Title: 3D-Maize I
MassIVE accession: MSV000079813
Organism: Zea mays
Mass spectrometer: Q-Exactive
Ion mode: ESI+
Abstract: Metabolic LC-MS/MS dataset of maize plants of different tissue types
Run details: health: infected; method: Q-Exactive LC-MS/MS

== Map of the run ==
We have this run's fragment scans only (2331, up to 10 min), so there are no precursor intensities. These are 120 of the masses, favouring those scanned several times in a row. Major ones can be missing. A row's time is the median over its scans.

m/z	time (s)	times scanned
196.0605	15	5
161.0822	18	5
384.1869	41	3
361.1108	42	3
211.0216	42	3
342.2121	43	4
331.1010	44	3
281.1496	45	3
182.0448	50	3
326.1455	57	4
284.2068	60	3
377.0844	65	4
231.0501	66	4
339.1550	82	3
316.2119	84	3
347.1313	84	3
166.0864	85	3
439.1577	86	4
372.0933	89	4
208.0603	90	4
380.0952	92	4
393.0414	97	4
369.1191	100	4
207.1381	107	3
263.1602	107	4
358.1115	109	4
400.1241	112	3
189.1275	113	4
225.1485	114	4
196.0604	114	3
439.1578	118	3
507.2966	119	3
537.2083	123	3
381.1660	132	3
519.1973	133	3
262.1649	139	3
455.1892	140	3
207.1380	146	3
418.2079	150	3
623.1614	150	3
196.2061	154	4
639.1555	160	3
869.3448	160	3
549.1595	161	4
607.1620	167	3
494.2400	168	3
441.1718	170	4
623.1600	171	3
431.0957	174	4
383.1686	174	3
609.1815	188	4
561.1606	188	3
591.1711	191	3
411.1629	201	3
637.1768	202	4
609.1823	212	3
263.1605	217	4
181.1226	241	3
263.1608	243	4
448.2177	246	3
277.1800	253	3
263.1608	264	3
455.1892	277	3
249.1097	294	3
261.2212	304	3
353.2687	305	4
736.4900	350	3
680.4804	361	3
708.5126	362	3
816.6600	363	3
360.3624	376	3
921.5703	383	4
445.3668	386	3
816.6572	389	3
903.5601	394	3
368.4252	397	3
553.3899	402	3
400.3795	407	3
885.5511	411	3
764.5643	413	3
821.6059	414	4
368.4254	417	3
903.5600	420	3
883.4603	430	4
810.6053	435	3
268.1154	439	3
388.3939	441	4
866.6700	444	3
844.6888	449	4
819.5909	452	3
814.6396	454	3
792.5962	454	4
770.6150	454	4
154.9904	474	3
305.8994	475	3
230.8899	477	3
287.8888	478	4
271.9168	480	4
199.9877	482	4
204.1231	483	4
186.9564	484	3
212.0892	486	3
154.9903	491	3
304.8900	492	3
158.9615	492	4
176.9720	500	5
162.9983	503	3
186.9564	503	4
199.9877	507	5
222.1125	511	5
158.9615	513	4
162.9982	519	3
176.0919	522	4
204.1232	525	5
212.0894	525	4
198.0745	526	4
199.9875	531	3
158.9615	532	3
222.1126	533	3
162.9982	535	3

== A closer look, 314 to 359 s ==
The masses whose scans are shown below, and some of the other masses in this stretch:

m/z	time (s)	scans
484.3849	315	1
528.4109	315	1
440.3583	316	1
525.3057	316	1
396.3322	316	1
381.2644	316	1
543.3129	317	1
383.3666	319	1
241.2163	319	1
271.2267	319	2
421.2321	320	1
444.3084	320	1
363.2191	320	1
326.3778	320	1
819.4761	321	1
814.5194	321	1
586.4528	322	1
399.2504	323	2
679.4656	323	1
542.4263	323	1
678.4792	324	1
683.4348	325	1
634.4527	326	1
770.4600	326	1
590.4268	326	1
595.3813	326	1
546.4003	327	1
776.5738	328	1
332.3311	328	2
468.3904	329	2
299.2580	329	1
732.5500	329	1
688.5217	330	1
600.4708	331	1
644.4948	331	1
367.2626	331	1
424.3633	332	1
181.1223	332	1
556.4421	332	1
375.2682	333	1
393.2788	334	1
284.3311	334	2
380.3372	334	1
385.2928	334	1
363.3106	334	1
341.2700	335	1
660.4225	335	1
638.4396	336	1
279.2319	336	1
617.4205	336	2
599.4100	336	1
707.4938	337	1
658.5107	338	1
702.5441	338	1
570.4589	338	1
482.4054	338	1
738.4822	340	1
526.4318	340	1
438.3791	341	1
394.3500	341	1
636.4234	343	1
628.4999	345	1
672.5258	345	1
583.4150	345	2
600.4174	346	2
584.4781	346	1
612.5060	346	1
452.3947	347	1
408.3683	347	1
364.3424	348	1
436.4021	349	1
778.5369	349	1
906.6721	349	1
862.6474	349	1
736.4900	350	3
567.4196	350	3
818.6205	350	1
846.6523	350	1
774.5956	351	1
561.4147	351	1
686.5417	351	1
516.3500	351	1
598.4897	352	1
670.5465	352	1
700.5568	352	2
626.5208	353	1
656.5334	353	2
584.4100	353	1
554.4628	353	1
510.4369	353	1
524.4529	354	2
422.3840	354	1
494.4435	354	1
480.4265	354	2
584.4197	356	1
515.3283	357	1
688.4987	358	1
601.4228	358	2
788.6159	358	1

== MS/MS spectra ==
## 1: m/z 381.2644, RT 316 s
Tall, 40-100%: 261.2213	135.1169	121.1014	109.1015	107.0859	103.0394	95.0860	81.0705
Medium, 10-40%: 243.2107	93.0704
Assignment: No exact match. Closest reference: MG 18:3 ([M+H]+ 353.2686), shifted by +27.9949 (+CO). 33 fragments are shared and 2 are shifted. Formula C22H36O5, [M+H]+. The scaffold is a hypothesis.
Fragment ions: 261.2213: C18H29O+; 243.2107: C18H27+; 135.1169: C10H15+; 121.1014: C9H13+; 109.1015: C8H13+; 107.0859: C8H11+; 95.0860: C7H11+; 93.0704: C7H9+; 81.0705: C6H9+

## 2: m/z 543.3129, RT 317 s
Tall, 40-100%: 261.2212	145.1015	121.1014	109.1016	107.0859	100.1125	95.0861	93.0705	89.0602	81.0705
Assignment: Fragments with one fitting formula: 145.1015 C11H13+, 121.1014 C9H13+, 109.1016 C8H13+, 107.0859 C8H11+, 100.1125 C6H14N+, 95.0861 C7H11+, 93.0705 C7H9+, 89.0602 C4H9O2+, 81.0705 C6H9+. Tentative formulas, best first: C23H47N2O12+ 0.17.

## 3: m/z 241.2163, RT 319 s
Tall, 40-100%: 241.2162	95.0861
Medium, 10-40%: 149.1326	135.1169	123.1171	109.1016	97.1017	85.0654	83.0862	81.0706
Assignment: Ion formula C15H29O2+; adduct and structure open. Estimated probability 1.00.
Fragment ions: 241.2162: precursor; 123.1171: C9H15+; 109.1016: C8H13+; 97.1017: C7H13+; 95.0861: C7H11+; 85.0654: C5H9O+; 83.0862: C6H11+; 81.0706: C6H9+

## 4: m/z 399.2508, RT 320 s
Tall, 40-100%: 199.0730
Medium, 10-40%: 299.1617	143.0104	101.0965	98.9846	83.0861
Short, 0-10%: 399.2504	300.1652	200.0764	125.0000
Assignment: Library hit: Tri(butoxyethyl)phosphate; C18H39O7P; [M+H]+; CCCCOCCOP(=O)(OCCOCCCC)OCCOCCCC. Belongs to Organic acids and derivatives / Organic phosphoric acids and derivatives.
Fragment ions: 399.2504: precursor; 299.1617: C12H28O6P+ (*OP(=O)(OCCOCCCC)OCCOCCCC); 199.0730: C6H16O5P+; 143.0104: C2H8O5P+; 125.0000: C2H6O4P+; 101.0965: C6H13O+ (*CCOCCCC); 98.9846: H4O4P+; 83.0861: C6H11+

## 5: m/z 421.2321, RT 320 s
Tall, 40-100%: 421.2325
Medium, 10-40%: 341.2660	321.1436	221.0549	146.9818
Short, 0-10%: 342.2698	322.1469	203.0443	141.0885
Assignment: Appears at about the same time as scan 4, and the two masses fit one molecule, C18H39O7P, as [M+H]+ there and [M+Na]+ here. The ion is then C18H39NaO7P+.
Fragment ions: 421.2325: precursor; 341.2660: C18H38NaO4+; 321.1436: C12H27NaO6P+; 221.0549: C6H15NaO5P+; 203.0443: C6H13NaO4P+; 146.9818: C2H5NaO4P+; 141.0885: C6H14NaO2+

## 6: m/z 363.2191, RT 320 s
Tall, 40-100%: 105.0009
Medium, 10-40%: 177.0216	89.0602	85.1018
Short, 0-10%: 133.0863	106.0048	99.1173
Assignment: Likely formula C18H34O5S ([M+H]+, ion C18H35O5S+). Estimated probability 0.96. Likely class: Carboxylic acids and derivatives.
Fragment ions: 177.0216: C6H9O4S+; 105.0009: C3H5O2S+; 99.1173: C7H15+; 85.1018: C6H13+
Candidates for C18H34O5S [M+H]+, with the chance of each: CCCCCCCCCCCCOC(=O)CCS(=O)CCC(=O)O (in silico), p=0.12; something else, p=0.88

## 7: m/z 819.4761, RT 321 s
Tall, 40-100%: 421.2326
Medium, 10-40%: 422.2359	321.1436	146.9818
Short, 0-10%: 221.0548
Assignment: Elutes with scan 4, and together they fit one molecule, C18H39O7P, as [M+H]+ there and [2M+Na]+ here. That would make the ion C36H78NaO14P2+.
Fragment ions: 421.2326: C18H39NaO7P+; 321.1436: C12H27NaO6P+; 221.0548: C6H15NaO5P+

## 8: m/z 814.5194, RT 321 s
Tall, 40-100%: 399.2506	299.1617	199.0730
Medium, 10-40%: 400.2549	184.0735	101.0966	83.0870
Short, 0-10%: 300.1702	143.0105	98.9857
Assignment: Comes out with scan 4, and the two masses fit one molecule, C18H39O7P, as [M+H]+ there and [2M+NH4]+ here. Likely Tri(butoxyethyl)phosphate, CCCCOCCOP(=O)(OCCOCCCC)OCCOCCCC (C18H39O7P, [2M+NH4]+). Estimated probability 0.85. Likely class: Organic phosphoric acids and derivatives. This ion alone may not settle the call.
Fragment ions: 399.2506: C18H40O7P+; 299.1617: C12H28O6P+ (*OP(=O)(OCCOCCCC)OCCOCCCC); 199.0730: C6H16O5P+; 184.0735: C5H15NO4P+; 143.0105: C2H8O5P+; 101.0966: C6H13O+ (*CCOCCCC)

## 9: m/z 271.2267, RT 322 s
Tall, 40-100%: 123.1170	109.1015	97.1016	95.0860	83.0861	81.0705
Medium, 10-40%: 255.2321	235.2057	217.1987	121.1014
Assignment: Likely formula C16H30O3 ([M+H]+, ion C16H31O3+). Estimated probability 0.92.
Fragment ions: 235.2057: C16H27O+; 123.1170: C9H15+; 121.1014: C9H13+; 109.1015: C8H13+; 97.1016: C7H13+; 95.0860: C7H11+; 83.0861: C6H11+; 81.0705: C6H9+

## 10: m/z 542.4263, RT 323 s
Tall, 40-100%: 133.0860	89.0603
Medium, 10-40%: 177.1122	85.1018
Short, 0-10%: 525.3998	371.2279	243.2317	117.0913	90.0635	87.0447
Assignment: Level 3: related to the [M+NH4]+ ion of Polidocanol, CCCCCCCCCCCCOCCOCCOCCOCCOCCOCCOCCOCCOCCO, with -C3H6O (-58.0419 Da). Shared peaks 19, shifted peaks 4. So [M+NH4]+ of C27H56O9. Treat the relationship as a lead only.
Fragment ions: 525.3998: C27H57O9+; 371.2279: C16H35O9+; 243.2317: C15H31O2+; 177.1122: C8H17O4+; 133.0860: C6H13O3+; 117.0913: C6H13O2+; 89.0603: C4H9O2+; 87.0447: C4H7O2+; 85.1018: C6H13+

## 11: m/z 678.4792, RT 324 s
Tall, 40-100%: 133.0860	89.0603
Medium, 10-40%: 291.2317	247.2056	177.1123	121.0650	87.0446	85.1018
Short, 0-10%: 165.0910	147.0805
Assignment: [M+NH4]+ of C35H64O11; a weak lead is CCCCCCCCCc1ccc(OCCOCCOCCOCCOCCOCCOCCOCCOCCOCCO)cc1 or something close to it. Estimated probability 0.52. Likely class: Phenol ethers.
Fragment ions: 291.2317: C19H31O2+; 247.2056: C17H27O+; 177.1123: C8H17O4+; 165.0910: C10H13O2+; 147.0805: C10H11O+; 133.0860: C6H13O3+; 121.0650: C8H9O+; 89.0603: C4H9O2+; 87.0446: C4H7O2+; 85.1018: C6H13+
Candidates for C35H64O11 [M+NH4]+, with the chance of each: CCCCCCCCCc1ccc(OCCOCCOCCOCCOCCOCCOCCOCCOCCOCCO)cc1, p=0.18; CCCCCCC(C)(C)c1ccc(OCCOCCOCCOCCOCCOCCOCCOCCOCCOCCO)cc1, p=0.14; CC(C)CC(C)CC(C)c1ccc(OCCOCCOCCOCCOCCOCCOCCOCCOCCOCCO)cc1, p=0.06; something else, p=0.62

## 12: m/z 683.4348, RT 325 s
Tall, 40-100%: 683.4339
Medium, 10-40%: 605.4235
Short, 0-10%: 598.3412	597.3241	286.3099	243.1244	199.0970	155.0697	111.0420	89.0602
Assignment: Appears at about the same time as scan 11, and together they fit one molecule, C35H64O11, as [M+NH4]+ there and [M+Na]+ here. The ion is then C35H64NaO11+.

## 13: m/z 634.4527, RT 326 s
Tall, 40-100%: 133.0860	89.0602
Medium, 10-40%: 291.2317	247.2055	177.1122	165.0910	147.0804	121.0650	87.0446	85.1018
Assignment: [M+NH4]+ of Nonoxynol-9 (C33H60O10); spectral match. CCCCCCCCCc1ccc(OCCOCCOCCOCCOCCOCCOCCOCCOCCO)cc1. (Phenol ethers).
Fragment ions: 291.2317: C19H31O2+ (*CCOCCOc1ccc(CCCCCCCCC)cc1); 247.2055: C17H27O+ (*CCOc1ccc(CCCCCCCCC)cc1); 177.1122: C8H17O4+ (*CCOCCOCCOCCO); 165.0910: C10H13O2+; 147.0804: C10H11O+; 133.0860: C6H13O3+ (*CCOCCOCCO); 121.0650: C8H9O+; 89.0602: C4H9O2+ (*CCOCCO); 87.0446: C4H7O2+; 85.1018: C6H13+ (*CCCCCC)

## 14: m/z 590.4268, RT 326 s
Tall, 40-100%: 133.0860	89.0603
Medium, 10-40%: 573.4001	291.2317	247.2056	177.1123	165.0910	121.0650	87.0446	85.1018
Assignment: [M+NH4]+ of C31H56O9; a weak lead is CCCCCCCCCc1ccc(OCCOCCOCCOCCOCCOCCOCCOCCO)cc1 or something close to it. Estimated probability 0.52. Likely class: Phenol ethers.
Fragment ions: 573.4001: C31H57O9+; 291.2317: C19H31O2+; 247.2056: C17H27O+; 165.0910: C10H13O2+; 121.0650: C8H9O+; 87.0446: C4H7O2+; 85.1018: C6H13+
Candidates for C31H56O9 [M+NH4]+, with the chance of each: CCCCCCCCCc1ccc(OCCOCCOCCOCCOCCOCCOCCOCCO)cc1, p=0.30; CCCCCCC(C)(C)c1ccc(OCCOCCOCCOCCOCCOCCOCCOCCO)cc1, p=0.20; something else, p=0.50

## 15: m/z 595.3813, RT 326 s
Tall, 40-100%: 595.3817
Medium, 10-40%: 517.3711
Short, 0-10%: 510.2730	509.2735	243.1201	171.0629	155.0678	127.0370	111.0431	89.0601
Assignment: Elutes with scan 14, and together they fit one molecule, C31H56O9, as [M+NH4]+ there and [M+Na]+ here. The ion is then C31H56NaO9+.

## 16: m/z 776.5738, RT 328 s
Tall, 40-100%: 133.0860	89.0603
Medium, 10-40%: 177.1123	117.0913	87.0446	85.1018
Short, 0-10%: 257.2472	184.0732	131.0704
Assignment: Likely formula C38H78O14 ([M+NH4]+, ion C38H82NO14+). Estimated probability 0.91. Likely class: Organooxygen compounds.
Fragment ions: 257.2472: C16H33O2+; 177.1123: C8H17O4+; 133.0860: C6H13O3+; 131.0704: C6H11O3+; 117.0913: C6H13O2+; 89.0603: C4H9O2+; 87.0446: C4H7O2+; 85.1018: C6H13+

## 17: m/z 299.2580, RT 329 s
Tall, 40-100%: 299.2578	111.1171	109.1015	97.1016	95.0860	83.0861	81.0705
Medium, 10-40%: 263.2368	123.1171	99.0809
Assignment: Ion formula C18H35O3+; adduct and structure open. Estimated probability 1.00.
Fragment ions: 299.2578: precursor; 263.2368: C18H31O+; 123.1171: C9H15+; 111.1171: C8H15+; 109.1015: C8H13+; 99.0809: C6H11O+; 97.1016: C7H13+; 95.0860: C7H11+; 83.0861: C6H11+; 81.0705: C6H9+

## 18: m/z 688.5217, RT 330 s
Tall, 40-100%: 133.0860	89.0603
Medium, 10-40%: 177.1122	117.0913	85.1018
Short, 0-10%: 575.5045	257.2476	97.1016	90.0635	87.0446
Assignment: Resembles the [M+NH4]+ spectrum of Polidocanol (CCCCCCCCCCCCOCCOCCOCCOCCOCCOCCOCCOCCOCCO, m/z 600.4681); the precursor differs by +C4H8O2. 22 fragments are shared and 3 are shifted. Formula C34H70O12, [M+NH4]+. The formula is firmer than the structure.
Fragment ions: 257.2476: C16H33O2+; 177.1122: C8H17O4+; 133.0860: C6H13O3+; 117.0913: C6H13O2+; 97.1016: C7H13+; 89.0603: C4H9O2+; 87.0446: C4H7O2+; 85.1018: C6H13+

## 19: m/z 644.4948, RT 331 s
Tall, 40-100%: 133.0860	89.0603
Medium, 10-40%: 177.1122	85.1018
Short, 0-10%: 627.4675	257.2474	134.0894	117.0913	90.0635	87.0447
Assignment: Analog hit: Polidocanol | CCCCCCCCCCCCOCCOCCOCCOCCOCCOCCOCCOCCOCCO | [M+NH4]+ | delta +44.0262 | +C2H4O. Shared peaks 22, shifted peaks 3. Ion C32H70NO11+, neutral C32H66O11. Treat the relationship as a lead only.
Fragment ions: 627.4675: C32H67O11+; 257.2474: C16H33O2+; 177.1122: C8H17O4+; 133.0860: C6H13O3+; 117.0913: C6H13O2+; 89.0603: C4H9O2+; 87.0447: C4H7O2+; 85.1018: C6H13+

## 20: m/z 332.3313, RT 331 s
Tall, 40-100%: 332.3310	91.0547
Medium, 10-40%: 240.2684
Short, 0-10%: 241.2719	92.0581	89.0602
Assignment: [M]+ of C23H42N: Benzyl-dimethyl-tetradecylammonium, CCCCCCCCCCCCCC[N+](C)(C)Cc1ccccc1, or an isomer much like it. Estimated probability 0.94. Likely class: Benzene and substituted derivatives.
Fragment ions: 332.3310: precursor; 240.2684: C16H34N+; 91.0547: C7H7+

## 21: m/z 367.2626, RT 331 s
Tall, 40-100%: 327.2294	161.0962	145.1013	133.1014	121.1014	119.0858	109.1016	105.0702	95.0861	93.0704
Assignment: Ion formula C25H35O2+; adduct and structure open. Estimated probability 0.99. Likely class: Prenol lipids.
Fragment ions: 161.0962: C11H13O+; 145.1013: C11H13+; 133.1014: C10H13+; 121.1014: C9H13+; 119.0858: C9H11+; 109.1016: C8H13+; 105.0702: C8H9+; 95.0861: C7H11+; 93.0704: C7H9+
Candidates, with the chance of each: CC(C=O)=CC=CC=C(C)C=CC=C(C)C=CC1C(C)=CC(O)CC1(C)C as [M+H]+, p=0.19; CC(C=O)=CC=CC=C(C)C=CC=C(C)C=CC1(O)C(C)(C)CCCC1(C)O as [M+H-H2O]+, p=0.08; something else, p=0.73

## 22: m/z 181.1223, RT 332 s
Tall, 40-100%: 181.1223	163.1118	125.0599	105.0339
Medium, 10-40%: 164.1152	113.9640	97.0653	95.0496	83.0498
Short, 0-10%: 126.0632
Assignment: Ion formula C11H17O2+; adduct and structure open. Possibly formed in the source. Estimated probability 0.99.
Fragment ions: 181.1223: precursor; 163.1118: C11H15O+; 125.0599: C7H9O2+; 97.0653: C6H9O+; 95.0496: C6H7O+; 83.0498: C5H7O+

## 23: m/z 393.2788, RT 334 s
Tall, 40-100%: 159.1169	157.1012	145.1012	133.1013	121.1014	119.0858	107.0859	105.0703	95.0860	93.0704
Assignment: Likely formula C27H36O2 ([M+H]+, ion C27H37O2+). Estimated probability 0.75. Likely class: Prenol lipids.
Fragment ions: 159.1169: C12H15+; 157.1012: C12H13+; 145.1012: C11H13+; 133.1013: C10H13+; 121.1014: C9H13+; 119.0858: C9H11+; 107.0859: C8H11+; 105.0703: C8H9+; 95.0860: C7H11+; 93.0704: C7H9+
Candidates for C27H36O2 [M+H]+, with the chance of each: 3-hydroxy-10'-apo-alpha-carotenal, CC(C=CC=O)=CC=CC=C(C)C=CC=C(C)C=CC1C(C)=CC(O)CC1(C)C, p=0.37; something else, p=0.63

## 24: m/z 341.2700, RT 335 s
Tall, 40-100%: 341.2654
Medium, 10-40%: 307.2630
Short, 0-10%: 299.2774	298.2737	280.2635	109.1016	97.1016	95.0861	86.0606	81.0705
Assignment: Fragments with one fitting formula: 109.1016 C8H13+, 97.1016 C7H13+, 95.0861 C7H11+, 86.0606 C4H8NO+, 81.0705 C6H9+.

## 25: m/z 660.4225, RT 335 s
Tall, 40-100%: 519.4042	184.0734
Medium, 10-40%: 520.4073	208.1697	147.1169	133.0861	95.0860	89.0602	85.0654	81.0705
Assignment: Ion formula C32H64NNaO9P+; adduct and structure open. Estimated probability 0.97. Likely class: Glycerophospholipids. This ion alone may not settle the call.
Fragment ions: 519.4042: C30H56NaO5+; 208.1697: C13H22NO+; 147.1169: C11H15+; 95.0860: C7H11+; 85.0654: C5H9O+; 81.0705: C6H9+

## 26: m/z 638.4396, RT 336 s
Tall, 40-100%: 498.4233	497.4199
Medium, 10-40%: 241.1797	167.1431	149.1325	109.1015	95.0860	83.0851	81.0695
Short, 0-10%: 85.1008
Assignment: Ion formula C32H65NO9P+; adduct and structure open. Estimated probability 1.00. Likely class: Glycerophospholipids.
Fragment ions: 497.4199: C30H57O5+; 241.1797: C14H25O3+; 167.1431: C11H19O+; 149.1325: C11H17+; 109.1015: C8H13+; 95.0860: C7H11+; 85.1008: C6H13+; 83.0851: C6H11+; 81.0695: C6H9+

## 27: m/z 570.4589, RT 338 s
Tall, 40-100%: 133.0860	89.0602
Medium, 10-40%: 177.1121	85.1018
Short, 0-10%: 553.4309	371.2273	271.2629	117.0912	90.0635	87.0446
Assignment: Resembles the [M+NH4]+ spectrum of Polidocanol (CCCCCCCCCCCCOCCOCCOCCOCCOCCOCCOCCOCCOCCO, m/z 600.4681); the precursor differs by -CH2O. (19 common, 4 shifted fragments) Ion C29H64NO9+, neutral C29H60O9. The scaffold is a hypothesis.
Fragment ions: 553.4309: C29H61O9+; 371.2273: C16H35O9+; 271.2629: C17H35O2+; 177.1121: C8H17O4+; 133.0860: C6H13O3+; 117.0912: C6H13O2+; 89.0602: C4H9O2+; 87.0446: C4H7O2+; 85.1018: C6H13+

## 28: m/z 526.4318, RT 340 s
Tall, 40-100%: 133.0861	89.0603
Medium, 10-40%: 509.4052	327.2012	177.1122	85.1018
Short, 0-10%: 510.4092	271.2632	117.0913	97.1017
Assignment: Likely formula C27H56O8 ([M+NH4]+, ion C27H60NO8+). Estimated probability 0.95. Likely class: Organooxygen compounds.
Fragment ions: 509.4052: C27H57O8+; 327.2012: C14H31O8+; 271.2632: C17H35O2+; 117.0913: C6H13O2+; 97.1017: C7H13+; 85.1018: C6H13+
Candidates for C27H56O8 [M+NH4]+, with the chance of each: CCCCCCCCCCCCCOCCOCCOCCOCCOCCOCCOCCO, p=0.19; CCCCCCCCCCCC(C)OCCOCCOCCOCCOCCOCCOCCO (in silico), p=0.10; something else, p=0.71

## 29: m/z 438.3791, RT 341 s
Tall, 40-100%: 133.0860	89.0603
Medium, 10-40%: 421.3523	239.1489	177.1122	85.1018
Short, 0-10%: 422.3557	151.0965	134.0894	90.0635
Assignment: Likely formula C23H48O6 ([M+NH4]+, ion C23H52NO6+). Estimated probability 0.99. Likely class: Organooxygen compounds.
Fragment ions: 421.3523: C23H49O6+; 239.1489: C10H23O6+; 151.0965: C6H15O4+; 85.1018: C6H13+

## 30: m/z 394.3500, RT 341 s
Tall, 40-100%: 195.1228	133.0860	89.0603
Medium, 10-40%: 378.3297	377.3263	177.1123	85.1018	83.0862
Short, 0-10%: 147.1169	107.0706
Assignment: Likely formula C21H44O5 ([M+NH4]+, ion C21H48NO5+). Estimated probability 0.93. Likely class: Organooxygen compounds.
Fragment ions: 377.3263: C21H45O5+; 195.1228: C8H19O5+; 147.1169: C11H15+; 107.0706: C4H11O3+; 85.1018: C6H13+; 83.0862: C6H11+

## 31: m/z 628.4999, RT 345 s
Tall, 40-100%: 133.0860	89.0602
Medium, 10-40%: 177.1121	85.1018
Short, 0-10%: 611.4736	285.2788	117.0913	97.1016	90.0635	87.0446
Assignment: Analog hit: Polidocanol | CCCCCCCCCCCCOCCOCCOCCOCCOCCOCCOCCOCCOCCO | [M+NH4]+ | delta +28.0313 | +C2H4. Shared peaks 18, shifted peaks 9. That gives C32H66O10 ([M+NH4]+). Probably C2H4 more (chain two carbons longer, or two methyls); the site is not known. The formula is firmer than the structure.
Fragment ions: 611.4736: C32H67O10+; 285.2788: C18H37O2+; 177.1121: C8H17O4+; 133.0860: C6H13O3+; 117.0913: C6H13O2+; 97.1016: C7H13+; 89.0602: C4H9O2+; 87.0446: C4H7O2+; 85.1018: C6H13+

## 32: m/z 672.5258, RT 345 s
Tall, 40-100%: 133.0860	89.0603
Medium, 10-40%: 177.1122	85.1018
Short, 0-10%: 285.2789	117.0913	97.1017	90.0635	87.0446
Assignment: Likely formula C34H70O11 ([M+NH4]+, ion C34H74NO11+). Estimated probability 0.98. Likely class: Organooxygen compounds.
Fragment ions: 285.2789: C18H37O2+; 177.1122: C8H17O4+; 133.0860: C6H13O3+; 117.0913: C6H13O2+; 97.1017: C7H13+; 89.0603: C4H9O2+; 87.0446: C4H7O2+; 85.1018: C6H13+
Candidates for C34H70O11 [M+NH4]+, with the chance of each: CCCCCCCCCCCCCCOCCOCCOCCOCCOCCOCCOCCOCCOCCOCCO, p=0.50; something else, p=0.50

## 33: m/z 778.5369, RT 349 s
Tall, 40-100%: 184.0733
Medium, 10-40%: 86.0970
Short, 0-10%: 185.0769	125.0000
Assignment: Fragments are those of a phosphatidylcholine. Mass fits PC 36:6, C44H76NO8P, as [M+H]+. Sum composition; the individual chains are not resolved.
Fragment ions: 184.0733: C5H15NO4P+; 125.0000: C2H6O4P+; 86.0970: C5H12N+

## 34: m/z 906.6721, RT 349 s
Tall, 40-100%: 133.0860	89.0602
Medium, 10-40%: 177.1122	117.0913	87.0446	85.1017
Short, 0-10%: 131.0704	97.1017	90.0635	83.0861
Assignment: Likely formula C45H92O16 ([M+NH4]+, ion C45H96NO16+). Estimated probability 0.93.
Fragment ions: 177.1122: C8H17O4+; 133.0860: C6H13O3+; 131.0704: C6H11O3+; 117.0913: C6H13O2+; 97.1017: C7H13+; 89.0602: C4H9O2+; 87.0446: C4H7O2+; 85.1017: C6H13+; 83.0861: C6H11+
Candidates for C45H92O16 [M+NH4]+, with the chance of each: CCCCCCCCCCCCCCCOCCOCCOCCOCCOCCOCCOCCOCCOCCOCCOCCOCCOCCOCCOCCO, p=0.22; something else, p=0.78

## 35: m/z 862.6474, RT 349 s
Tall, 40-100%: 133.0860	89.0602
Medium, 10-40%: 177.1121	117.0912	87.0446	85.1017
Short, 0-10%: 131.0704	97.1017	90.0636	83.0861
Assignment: Likely formula C43H88O15 ([M+NH4]+, ion C43H92NO15+). Estimated probability 0.96. Likely class: Organooxygen compounds.
Fragment ions: 177.1121: C8H17O4+; 133.0860: C6H13O3+; 131.0704: C6H11O3+; 117.0912: C6H13O2+; 97.1017: C7H13+; 89.0602: C4H9O2+; 87.0446: C4H7O2+; 85.1017: C6H13+; 83.0861: C6H11+

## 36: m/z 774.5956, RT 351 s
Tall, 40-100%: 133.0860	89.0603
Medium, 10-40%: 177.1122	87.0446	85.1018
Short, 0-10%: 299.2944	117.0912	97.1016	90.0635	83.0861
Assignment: Likely formula C39H80O13 ([M+NH4]+, ion C39H84NO13+). Estimated probability 0.99. Likely class: Organooxygen compounds.
Fragment ions: 299.2944: C19H39O2+; 177.1122: C8H17O4+; 133.0860: C6H13O3+; 117.0912: C6H13O2+; 97.1016: C7H13+; 89.0603: C4H9O2+; 87.0446: C4H7O2+; 85.1018: C6H13+; 83.0861: C6H11+
Candidates for C39H80O13 [M+NH4]+, with the chance of each: CCCCCCCCCCCCCCCOCCOCCOCCOCCOCCOCCOCCOCCOCCOCCOCCOCCO, p=0.49; something else, p=0.51

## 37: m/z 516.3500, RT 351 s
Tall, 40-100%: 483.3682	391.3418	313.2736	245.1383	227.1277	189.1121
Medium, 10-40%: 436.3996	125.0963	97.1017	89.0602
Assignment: Fragments with one fitting formula: 97.1017 C7H13+, 89.0602 C4H9O2+.

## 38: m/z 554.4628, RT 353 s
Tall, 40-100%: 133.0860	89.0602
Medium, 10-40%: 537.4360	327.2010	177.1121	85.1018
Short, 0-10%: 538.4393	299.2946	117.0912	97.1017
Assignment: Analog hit: Polidocanol | CCCCCCCCCCCCOCCOCCOCCOCCOCCOCCOCCOCCOCCO | [M+NH4]+ | delta -46.0055 | -CH2O2. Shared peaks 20, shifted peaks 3. Likely C29H60O8, observed as [M+NH4]+. Treat the relationship as a lead only.
Fragment ions: 537.4360: C29H61O8+; 327.2010: C14H31O8+; 117.0912: C6H13O2+; 97.1017: C7H13+; 85.1018: C6H13+

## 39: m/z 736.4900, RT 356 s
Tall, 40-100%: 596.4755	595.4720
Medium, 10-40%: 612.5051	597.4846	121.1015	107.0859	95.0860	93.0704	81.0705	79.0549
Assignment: Lipid: PE 36:6 (C41H70NO8P, [M+H]+).
Fragment ions: 121.1015: C9H13+; 107.0859: C8H11+; 95.0860: C7H11+; 93.0704: C7H9+; 81.0705: C6H9+; 79.0549: C6H7+

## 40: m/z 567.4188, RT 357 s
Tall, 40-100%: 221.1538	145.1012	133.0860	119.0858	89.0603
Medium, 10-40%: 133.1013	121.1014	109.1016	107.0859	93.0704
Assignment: Likely formula C40H54O2 ([M+H]+, ion C40H55O2+). Estimated probability 0.97. Likely class: Prenol lipids.
Fragment ions: 221.1538: C14H21O2+; 145.1012: C11H13+; 133.1013: C10H13+; 121.1014: C9H13+; 119.0858: C9H11+; 109.1016: C8H13+; 107.0859: C8H11+; 93.0704: C7H9+

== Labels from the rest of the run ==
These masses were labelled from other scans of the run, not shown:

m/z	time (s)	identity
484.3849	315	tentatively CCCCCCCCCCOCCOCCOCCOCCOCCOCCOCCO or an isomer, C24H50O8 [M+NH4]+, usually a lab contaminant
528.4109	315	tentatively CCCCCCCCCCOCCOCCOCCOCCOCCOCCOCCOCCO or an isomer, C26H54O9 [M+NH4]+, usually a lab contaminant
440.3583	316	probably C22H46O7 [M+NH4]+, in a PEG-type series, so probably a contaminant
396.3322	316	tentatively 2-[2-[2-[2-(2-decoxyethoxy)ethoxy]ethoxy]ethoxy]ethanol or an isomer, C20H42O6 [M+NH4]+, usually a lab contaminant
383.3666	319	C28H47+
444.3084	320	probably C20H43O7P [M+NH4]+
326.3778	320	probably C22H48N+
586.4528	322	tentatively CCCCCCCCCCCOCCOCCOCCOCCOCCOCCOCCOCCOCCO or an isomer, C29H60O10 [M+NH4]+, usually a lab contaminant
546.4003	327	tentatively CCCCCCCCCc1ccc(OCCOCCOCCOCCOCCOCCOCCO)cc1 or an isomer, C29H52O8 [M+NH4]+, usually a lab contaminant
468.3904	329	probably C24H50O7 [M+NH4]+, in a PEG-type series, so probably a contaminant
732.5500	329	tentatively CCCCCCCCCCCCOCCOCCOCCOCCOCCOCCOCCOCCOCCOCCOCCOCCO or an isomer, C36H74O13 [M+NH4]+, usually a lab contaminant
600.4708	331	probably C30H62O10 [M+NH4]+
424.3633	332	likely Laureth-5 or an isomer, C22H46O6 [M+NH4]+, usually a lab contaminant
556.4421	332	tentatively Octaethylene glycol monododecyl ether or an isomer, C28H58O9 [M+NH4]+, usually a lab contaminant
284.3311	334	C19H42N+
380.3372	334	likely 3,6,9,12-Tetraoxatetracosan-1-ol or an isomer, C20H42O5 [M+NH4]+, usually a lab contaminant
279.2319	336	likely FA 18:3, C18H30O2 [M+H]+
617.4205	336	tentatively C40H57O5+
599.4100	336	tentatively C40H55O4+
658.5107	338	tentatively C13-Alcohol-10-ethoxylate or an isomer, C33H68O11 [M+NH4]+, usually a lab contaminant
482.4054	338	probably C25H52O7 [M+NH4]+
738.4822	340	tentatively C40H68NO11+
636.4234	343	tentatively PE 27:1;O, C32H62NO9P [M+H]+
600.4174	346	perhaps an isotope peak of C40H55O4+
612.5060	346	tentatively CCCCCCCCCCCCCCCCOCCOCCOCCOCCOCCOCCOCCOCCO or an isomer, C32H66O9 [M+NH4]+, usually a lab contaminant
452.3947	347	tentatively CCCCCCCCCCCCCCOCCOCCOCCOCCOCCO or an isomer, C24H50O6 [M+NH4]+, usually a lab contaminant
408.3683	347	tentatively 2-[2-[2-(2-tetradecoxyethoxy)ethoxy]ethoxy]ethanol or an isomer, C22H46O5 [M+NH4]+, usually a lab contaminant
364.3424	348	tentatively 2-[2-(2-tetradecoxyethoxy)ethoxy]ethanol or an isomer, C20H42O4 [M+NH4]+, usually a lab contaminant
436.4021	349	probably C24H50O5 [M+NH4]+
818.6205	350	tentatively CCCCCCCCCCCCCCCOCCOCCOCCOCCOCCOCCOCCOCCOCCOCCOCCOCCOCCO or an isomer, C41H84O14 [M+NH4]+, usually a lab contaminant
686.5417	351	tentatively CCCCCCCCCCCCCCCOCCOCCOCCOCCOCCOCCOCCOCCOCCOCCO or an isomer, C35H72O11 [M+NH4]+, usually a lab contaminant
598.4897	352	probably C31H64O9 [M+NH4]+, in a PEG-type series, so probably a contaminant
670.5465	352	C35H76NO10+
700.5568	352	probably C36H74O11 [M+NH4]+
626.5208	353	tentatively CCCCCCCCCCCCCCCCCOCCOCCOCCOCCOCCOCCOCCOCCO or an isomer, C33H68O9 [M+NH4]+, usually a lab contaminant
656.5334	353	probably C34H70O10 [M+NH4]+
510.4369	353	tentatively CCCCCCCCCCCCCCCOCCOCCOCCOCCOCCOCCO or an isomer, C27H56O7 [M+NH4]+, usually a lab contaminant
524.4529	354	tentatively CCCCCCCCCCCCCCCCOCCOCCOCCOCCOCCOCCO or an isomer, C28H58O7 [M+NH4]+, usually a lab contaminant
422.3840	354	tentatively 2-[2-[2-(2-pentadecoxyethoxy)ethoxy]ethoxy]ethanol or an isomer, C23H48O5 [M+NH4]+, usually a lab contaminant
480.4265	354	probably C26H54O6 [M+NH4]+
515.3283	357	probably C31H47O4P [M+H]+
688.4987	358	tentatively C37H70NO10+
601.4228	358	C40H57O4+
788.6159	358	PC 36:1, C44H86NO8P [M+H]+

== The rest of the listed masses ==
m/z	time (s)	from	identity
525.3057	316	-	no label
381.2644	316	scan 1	probably C22H36O5 [M+H]+
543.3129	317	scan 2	no label
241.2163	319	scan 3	C15H29O2+
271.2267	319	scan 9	probably C16H30O3 [M+H]+
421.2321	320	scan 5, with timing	probably [M+Na]+ of the molecule that gives 399.2504 (putatively Tri(butoxyethyl)phosphate), usually a lab contaminant
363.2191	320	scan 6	probably C18H34O5S [M+H]+
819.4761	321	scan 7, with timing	probably [2M+Na]+ of the molecule that gives 399.2504 (putatively Tri(butoxyethyl)phosphate), usually a lab contaminant
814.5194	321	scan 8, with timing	probably [2M+NH4]+ of the molecule that gives 399.2504 (putatively Tri(butoxyethyl)phosphate), usually a lab contaminant
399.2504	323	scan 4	putatively Tri(butoxyethyl)phosphate, C18H39O7P [M+H]+, usually a lab contaminant
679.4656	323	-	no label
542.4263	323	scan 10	probably C27H56O9 [M+NH4]+, in a PEG-type series, so probably a contaminant
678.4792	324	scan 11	tentatively CCCCCCCCCc1ccc(OCCOCCOCCOCCOCCOCCOCCOCCOCCOCCO)cc1 or an isomer, C35H64O11 [M+NH4]+, usually a lab contaminant
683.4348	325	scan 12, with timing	probably [M+Na]+ of the molecule that gives 678.4792 (C35H64O11), usually a lab contaminant
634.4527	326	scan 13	putatively Nonoxynol-9, C33H60O10 [M+NH4]+, usually a lab contaminant
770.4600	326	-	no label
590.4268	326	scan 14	tentatively CCCCCCCCCc1ccc(OCCOCCOCCOCCOCCOCCOCCOCCO)cc1 or an isomer, C31H56O9 [M+NH4]+, usually a lab contaminant
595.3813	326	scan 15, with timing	probably [M+Na]+ of the molecule that gives 590.4268 (tentatively CCCCCCCCCc1ccc(OCCOCCOCCOCCOCCOCCOCCOCCO)cc1 or an isomer), usually a lab contaminant
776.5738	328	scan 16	probably C38H78O14 [M+NH4]+
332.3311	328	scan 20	Benzyl-dimethyl-tetradecylammonium or an isomer, C23H42N [M]+, usually a lab contaminant
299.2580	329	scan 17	C18H35O3+
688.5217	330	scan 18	probably C34H70O12 [M+NH4]+
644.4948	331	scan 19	probably C32H66O11 [M+NH4]+
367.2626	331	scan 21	C25H35O2+
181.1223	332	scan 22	C11H17O2+
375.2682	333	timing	probably [M+H-H2O]+ of the molecule that gives 393.2788 (C27H36O2)
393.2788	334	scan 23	probably C27H36O2 [M+H]+
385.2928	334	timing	probably [M+Na]+ of the molecule that gives 380.3372 (likely 3,6,9,12-Tetraoxatetracosan-1-ol or an isomer), usually a lab contaminant
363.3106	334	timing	probably [M+H]+ of the molecule that gives 380.3372 (likely 3,6,9,12-Tetraoxatetracosan-1-ol or an isomer), usually a lab contaminant
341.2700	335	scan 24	no label
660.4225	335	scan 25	probably C32H64NNaO9P+
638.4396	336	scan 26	C32H65NO9P+
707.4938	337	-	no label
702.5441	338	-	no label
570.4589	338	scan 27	probably C29H60O9 [M+NH4]+
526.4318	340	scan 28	probably C27H56O8 [M+NH4]+
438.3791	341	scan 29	probably C23H48O6 [M+NH4]+
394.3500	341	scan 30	probably C21H44O5 [M+NH4]+
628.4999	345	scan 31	probably C32H66O10 [M+NH4]+
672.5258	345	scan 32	probably C34H70O11 [M+NH4]+
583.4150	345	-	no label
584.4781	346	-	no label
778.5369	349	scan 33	PC 36:6, C44H76NO8P [M+H]+
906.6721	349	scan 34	probably C45H92O16 [M+NH4]+, in a PEG-type series, so probably a contaminant
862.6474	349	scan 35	probably C43H88O15 [M+NH4]+, in a PEG-type series, so probably a contaminant
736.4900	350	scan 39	PE 36:6, C41H70NO8P [M+H]+
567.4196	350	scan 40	probably C40H54O2 [M+H]+
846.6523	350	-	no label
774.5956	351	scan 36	probably C39H80O13 [M+NH4]+, in a PEG-type series, so probably a contaminant
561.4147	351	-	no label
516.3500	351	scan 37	no label
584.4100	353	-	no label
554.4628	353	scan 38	probably C29H60O8 [M+NH4]+, in a PEG-type series, so probably a contaminant
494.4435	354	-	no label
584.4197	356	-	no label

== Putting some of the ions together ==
- At 323 s, 4 masses probably come from one molecule, putatively Tri(butoxyethyl)phosphate (C18H39O7P), usually a lab contaminant: 399.2504 [M+H]+, 421.2321 [M+Na]+, 819.4761 [2M+Na]+ and 814.5194 [2M+NH4]+.
- At 324 s, 2 masses probably come from one molecule, tentatively CCCCCCCCCc1ccc(OCCOCCOCCOCCOCCOCCOCCOCCOCCOCCO)cc1 or an isomer (C35H64O11), usually a lab contaminant: 678.4792 [M+NH4]+ and 683.4348 [M+Na]+.
- At 326 s, 2 masses probably come from one molecule, tentatively CCCCCCCCCc1ccc(OCCOCCOCCOCCOCCOCCOCCOCCO)cc1 or an isomer (C31H56O9), usually a lab contaminant: 590.4268 [M+NH4]+ and 595.3813 [M+Na]+.
- At 334 s, 2 masses probably come from one molecule, C27H36O2: 393.2788 [M+H]+ and 375.2682 [M+H-H2O]+.
- At 334 s, 3 masses probably come from one molecule, likely 3,6,9,12-Tetraoxatetracosan-1-ol or an isomer (C20H42O5), usually a lab contaminant: 380.3372 [M+NH4]+, 363.3106 [M+H]+ and 385.2928 [M+Na]+.